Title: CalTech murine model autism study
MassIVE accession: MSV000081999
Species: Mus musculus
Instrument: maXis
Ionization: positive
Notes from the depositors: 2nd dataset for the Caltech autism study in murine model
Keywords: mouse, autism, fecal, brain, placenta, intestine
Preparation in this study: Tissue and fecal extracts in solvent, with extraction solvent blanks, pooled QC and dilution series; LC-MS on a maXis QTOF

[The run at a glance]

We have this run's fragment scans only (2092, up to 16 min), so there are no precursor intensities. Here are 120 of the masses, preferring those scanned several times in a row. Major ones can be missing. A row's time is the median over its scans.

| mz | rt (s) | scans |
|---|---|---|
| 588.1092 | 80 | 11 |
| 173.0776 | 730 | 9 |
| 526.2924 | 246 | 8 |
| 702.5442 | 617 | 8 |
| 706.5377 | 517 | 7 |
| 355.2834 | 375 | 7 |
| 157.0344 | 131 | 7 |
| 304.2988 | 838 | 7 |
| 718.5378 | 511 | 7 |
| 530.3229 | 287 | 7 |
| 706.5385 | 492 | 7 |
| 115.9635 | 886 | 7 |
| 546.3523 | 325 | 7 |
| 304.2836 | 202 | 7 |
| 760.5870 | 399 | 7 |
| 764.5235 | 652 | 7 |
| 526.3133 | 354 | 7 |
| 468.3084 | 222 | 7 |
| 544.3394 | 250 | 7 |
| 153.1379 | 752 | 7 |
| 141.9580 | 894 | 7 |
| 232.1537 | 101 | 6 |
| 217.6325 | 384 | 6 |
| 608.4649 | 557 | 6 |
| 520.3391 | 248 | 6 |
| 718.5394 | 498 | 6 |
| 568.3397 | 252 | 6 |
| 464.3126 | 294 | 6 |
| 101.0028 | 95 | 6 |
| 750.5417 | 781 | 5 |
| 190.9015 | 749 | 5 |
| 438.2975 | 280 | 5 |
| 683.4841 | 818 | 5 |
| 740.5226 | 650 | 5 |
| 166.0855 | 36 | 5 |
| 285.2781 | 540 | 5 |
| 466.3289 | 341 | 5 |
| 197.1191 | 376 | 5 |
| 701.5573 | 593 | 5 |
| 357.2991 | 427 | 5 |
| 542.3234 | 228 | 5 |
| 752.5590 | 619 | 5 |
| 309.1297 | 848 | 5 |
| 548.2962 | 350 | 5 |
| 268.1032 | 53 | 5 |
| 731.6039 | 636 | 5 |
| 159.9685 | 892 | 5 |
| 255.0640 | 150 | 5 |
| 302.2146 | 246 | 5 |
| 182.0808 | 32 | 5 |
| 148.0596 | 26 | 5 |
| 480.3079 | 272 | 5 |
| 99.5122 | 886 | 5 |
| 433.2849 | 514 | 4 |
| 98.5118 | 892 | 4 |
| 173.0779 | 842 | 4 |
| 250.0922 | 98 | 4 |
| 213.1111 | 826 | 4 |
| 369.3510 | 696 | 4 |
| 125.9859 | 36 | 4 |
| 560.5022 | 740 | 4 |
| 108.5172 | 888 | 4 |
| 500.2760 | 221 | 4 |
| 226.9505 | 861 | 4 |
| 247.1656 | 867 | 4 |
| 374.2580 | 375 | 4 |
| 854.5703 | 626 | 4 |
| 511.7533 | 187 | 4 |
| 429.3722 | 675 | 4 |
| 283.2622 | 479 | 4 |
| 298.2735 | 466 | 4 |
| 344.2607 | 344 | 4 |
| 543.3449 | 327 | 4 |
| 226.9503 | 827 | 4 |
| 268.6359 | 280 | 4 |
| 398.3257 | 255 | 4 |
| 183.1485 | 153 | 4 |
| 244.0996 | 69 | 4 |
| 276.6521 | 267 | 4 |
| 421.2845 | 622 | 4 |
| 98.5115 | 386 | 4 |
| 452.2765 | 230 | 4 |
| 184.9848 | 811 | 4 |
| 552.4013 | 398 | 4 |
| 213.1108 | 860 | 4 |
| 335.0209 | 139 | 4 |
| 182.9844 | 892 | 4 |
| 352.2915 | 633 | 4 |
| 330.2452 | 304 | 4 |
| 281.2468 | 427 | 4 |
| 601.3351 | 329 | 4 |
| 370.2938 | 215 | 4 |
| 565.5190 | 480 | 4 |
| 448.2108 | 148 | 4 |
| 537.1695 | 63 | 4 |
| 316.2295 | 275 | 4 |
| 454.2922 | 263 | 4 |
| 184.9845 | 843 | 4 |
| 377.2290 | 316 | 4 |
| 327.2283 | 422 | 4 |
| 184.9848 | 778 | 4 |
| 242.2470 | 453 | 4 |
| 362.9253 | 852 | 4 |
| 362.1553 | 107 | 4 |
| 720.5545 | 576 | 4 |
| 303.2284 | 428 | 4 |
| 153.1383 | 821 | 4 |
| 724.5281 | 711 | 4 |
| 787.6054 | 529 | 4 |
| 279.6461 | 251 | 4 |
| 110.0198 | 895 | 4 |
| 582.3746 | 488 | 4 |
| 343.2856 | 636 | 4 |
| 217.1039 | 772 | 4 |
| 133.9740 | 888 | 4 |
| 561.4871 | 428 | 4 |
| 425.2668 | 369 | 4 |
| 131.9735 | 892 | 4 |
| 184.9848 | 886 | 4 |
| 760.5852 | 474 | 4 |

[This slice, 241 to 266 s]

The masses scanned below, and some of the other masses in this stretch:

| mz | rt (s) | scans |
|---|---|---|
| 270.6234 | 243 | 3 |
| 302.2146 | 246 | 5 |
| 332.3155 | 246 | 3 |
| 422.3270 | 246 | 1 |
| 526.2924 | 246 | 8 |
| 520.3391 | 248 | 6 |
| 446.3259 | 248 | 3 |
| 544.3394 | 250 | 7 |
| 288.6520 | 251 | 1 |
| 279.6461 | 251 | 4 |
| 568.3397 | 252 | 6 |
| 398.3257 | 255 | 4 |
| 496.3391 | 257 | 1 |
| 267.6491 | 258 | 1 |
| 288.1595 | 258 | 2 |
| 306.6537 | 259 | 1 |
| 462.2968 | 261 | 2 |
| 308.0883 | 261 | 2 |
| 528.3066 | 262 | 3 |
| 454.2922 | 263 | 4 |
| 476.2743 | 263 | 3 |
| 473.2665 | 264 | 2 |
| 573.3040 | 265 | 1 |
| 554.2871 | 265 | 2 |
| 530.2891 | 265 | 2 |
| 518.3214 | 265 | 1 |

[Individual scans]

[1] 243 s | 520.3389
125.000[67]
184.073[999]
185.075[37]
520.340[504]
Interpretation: Likely the lipid LPC 18:2 (C26H50NO7P, [M+H]+). (p = 0.84).
Peak assignments: 125.000 C2H6O4P+ | 184.073 C5H15NO4P+ | 520.340 C26H51NO7P+ (precursor)

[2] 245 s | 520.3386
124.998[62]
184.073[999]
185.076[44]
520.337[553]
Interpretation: Likely formula C26H50NO7P ([M+H]+, ion C26H51NO7P+). (p = 0.91). Likely class: Glycerophospholipids. A better scan would help confirm this.
Peak assignments: 184.073 C5H15NO4P+ | 520.337 C26H51NO7P+ (precursor)

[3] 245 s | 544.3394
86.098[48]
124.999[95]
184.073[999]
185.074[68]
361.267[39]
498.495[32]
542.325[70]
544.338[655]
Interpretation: Likely formula C28H50NO7P ([M+H]+, ion C28H51NO7P+). A better scan would help confirm this. (p = 0.90).
Peak assignments: 124.999 C2H6O4P+ | 184.073 C5H15NO4P+ | 544.338 C28H51NO7P+ (precursor)

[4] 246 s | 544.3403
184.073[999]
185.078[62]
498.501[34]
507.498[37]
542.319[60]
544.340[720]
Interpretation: Tentatively the lipid LPC 20:4 (C28H50NO7P, [M+H]+). A better scan would help confirm this. (p = 0.66).
Peak assignments: 184.073 C5H15NO4P+ | 544.340 C28H51NO7P+ (precursor)

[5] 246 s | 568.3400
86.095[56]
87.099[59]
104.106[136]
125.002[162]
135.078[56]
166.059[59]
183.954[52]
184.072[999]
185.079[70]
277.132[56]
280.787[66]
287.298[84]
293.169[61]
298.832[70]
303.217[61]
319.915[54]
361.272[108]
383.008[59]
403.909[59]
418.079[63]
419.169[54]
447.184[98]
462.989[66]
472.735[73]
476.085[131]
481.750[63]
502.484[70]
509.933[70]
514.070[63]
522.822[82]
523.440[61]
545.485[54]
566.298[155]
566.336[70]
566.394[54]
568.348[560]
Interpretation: [M+H]+ of LPC 22:6, C30H50NO7P (rule-based lipid annotation).
Peak assignments: 104.106 C5H14NO+ | 184.072 C5H15NO4P+ | 185.079 C9H13O4+ | 361.272 C23H37O3+

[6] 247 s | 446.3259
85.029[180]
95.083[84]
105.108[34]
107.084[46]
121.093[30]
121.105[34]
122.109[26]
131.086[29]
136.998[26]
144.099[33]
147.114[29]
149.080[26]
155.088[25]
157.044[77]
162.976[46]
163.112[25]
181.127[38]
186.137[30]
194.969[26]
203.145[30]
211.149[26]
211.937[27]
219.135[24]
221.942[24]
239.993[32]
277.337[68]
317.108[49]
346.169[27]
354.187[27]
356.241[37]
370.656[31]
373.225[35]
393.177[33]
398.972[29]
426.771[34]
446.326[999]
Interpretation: Tentative composition C27H44NO4+.

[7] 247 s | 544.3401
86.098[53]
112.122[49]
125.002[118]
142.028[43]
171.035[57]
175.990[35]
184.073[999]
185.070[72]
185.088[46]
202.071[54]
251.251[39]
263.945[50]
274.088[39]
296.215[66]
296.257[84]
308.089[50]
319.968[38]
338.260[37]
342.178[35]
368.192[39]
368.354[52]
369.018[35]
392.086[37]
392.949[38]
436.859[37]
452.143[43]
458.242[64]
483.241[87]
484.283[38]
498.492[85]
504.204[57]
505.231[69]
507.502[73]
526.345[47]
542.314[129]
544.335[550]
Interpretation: Tentatively the lipid LPC 20:4 (C28H50NO7P, [M+H]+). (p = 0.58).
Peak assignments: 184.073 C5H15NO4P+ | 296.257 C18H34NO2+ | 308.089 C11H19NO7P+ | 544.335 C28H51NO7P+ (precursor)

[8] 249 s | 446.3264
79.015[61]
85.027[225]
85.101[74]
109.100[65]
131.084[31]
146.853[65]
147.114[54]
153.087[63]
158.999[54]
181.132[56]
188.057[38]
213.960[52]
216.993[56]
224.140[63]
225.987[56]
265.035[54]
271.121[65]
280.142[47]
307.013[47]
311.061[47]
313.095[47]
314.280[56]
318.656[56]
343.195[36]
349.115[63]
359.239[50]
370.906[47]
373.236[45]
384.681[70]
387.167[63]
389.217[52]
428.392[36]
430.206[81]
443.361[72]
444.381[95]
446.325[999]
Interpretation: Tentative composition C27H44NO4+.

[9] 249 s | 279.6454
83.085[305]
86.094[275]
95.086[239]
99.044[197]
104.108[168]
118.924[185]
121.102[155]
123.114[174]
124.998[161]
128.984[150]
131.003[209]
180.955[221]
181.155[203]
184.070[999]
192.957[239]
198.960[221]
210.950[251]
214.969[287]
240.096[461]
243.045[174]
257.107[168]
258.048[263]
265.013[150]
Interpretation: Not annotated.

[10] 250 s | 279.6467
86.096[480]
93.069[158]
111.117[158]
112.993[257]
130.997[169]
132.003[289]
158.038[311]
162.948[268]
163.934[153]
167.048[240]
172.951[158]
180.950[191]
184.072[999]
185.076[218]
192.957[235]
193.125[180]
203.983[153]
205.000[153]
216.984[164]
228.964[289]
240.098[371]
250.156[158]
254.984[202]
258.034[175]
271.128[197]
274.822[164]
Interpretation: Unknown.

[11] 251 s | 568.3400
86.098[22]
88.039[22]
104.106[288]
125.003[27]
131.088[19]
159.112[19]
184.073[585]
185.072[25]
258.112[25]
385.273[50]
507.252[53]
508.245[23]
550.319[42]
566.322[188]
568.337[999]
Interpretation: Likely the lipid LPC 22:6 (C30H50NO7P, [M+H]+). (p = 0.84).
Peak assignments: 104.106 C5H14NO+ | 184.073 C5H15NO4P+ | 258.112 C15H16NO3+ | 385.273 C25H37O3+ | 568.337 C30H51NO7P+ (precursor)

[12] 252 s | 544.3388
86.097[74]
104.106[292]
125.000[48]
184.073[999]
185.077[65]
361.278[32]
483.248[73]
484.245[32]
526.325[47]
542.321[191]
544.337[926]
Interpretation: Tentatively the lipid LPC 20:4 (C28H50NO7P, [M+H]+). (p = 0.50).
Peak assignments: 86.097 C5H12N+ | 104.106 C5H14NO+ | 125.000 C2H6O4P+ | 184.073 C5H15NO4P+ | 526.325 C28H49NO6P+ loss of H2O | 544.337 C28H51NO7P+ (precursor)

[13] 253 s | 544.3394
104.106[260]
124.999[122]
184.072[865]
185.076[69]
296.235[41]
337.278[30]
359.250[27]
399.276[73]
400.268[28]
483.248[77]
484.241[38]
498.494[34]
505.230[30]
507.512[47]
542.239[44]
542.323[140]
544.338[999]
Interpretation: Tentatively the lipid LPC 20:4 (C28H50NO7P, [M+H]+). (p = 0.58).
Peak assignments: 104.106 C5H14NO+ | 124.999 C2H6O4P+ | 184.072 C5H15NO4P+ | 544.338 C28H51NO7P+ (precursor)

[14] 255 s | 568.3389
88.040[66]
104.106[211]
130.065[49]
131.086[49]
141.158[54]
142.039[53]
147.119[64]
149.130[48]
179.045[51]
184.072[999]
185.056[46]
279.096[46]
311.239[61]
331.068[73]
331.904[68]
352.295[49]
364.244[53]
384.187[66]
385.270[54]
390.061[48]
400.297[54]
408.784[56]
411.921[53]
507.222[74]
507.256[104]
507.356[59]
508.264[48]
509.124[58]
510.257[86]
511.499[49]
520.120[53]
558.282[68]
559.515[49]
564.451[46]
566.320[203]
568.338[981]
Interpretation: Level 3: LPC 22:6 | C30H50NO7P | [M+H]+.
Peak assignments: 104.106 C5H14NO+ | 130.065 C9H8N+ | 131.086 C10H11+ | 179.045 C6H12O4P+ | 184.072 C5H15NO4P+ | 185.056 C5H14O5P+ | 352.295 C18H43NO3P+ | 568.338 C30H51NO7P+ (precursor)

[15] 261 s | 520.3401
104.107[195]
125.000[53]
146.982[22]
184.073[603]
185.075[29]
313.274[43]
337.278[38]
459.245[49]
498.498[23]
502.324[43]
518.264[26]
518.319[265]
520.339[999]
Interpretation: Tentatively the lipid LPC 18:2 (C26H50NO7P, [M+H]+). A better scan would help confirm this. (p = 0.54).
Peak assignments: 104.107 C5H14NO+ | 125.000 C2H6O4P+ | 184.073 C5H15NO4P+ | 502.324 C26H49NO6P+ loss of H2O | 520.339 C26H51NO7P+ (precursor)

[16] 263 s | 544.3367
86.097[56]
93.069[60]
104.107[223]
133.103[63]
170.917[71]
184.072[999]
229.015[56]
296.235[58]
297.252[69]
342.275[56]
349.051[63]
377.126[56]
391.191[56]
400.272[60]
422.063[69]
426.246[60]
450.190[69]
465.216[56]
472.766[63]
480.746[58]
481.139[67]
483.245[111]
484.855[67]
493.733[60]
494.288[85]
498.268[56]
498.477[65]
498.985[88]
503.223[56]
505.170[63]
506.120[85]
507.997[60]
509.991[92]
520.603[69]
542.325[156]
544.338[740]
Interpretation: [M+H]+ of LPC 20:4, C28H50NO7P (rule-based lipid annotation). The chain is known only by its carbons and double bonds.
Peak assignments: 86.097 C5H12N+ | 93.069 C7H9+ | 104.107 C5H14NO+ | 296.235 C21H30N+ | 544.338 C28H51NO7P+ (precursor)

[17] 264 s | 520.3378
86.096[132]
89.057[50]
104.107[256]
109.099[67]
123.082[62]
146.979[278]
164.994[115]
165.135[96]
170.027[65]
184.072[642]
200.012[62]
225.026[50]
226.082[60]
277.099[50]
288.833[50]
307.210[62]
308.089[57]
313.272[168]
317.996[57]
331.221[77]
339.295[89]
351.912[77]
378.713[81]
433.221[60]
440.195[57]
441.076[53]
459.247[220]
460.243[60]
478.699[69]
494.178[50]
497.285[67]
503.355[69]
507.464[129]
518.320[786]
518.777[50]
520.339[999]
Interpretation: Tentative composition C26H51NO7P+.

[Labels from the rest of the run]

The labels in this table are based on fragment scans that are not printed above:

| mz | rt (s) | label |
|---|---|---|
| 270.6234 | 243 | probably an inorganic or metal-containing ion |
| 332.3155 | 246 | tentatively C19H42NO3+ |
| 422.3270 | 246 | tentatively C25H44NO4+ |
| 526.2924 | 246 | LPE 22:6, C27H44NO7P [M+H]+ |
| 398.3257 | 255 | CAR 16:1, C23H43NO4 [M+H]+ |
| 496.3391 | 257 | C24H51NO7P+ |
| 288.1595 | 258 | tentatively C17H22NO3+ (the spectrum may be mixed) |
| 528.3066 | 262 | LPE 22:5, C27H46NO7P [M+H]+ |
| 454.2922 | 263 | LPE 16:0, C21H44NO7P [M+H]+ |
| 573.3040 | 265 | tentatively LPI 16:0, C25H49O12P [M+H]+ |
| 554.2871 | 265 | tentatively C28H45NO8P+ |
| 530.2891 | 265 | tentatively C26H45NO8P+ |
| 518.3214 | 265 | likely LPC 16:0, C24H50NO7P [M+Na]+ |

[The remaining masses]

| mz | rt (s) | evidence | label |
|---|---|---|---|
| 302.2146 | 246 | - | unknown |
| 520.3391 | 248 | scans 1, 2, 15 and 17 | likely LPC 18:2, C26H50NO7P [M+H]+ |
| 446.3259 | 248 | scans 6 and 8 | tentatively C27H44NO4+ |
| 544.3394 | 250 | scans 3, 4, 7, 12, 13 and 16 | LPC 20:4, C28H50NO7P [M+H]+ |
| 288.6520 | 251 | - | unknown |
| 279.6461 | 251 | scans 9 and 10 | unknown |
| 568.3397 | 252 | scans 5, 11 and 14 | LPC 22:6, C30H50NO7P [M+H]+ |
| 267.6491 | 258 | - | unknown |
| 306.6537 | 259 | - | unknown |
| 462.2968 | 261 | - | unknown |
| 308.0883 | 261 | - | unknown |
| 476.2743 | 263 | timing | probably [M+Na]+ of the molecule that gives 454.2922 (LPE 16:0) |
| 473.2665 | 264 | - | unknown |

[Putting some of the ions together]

- At 263 s, 2 masses probably come from one molecule, LPE 16:0 (C21H44NO7P): 454.2922 [M+H]+ and 476.2743 [M+Na]+.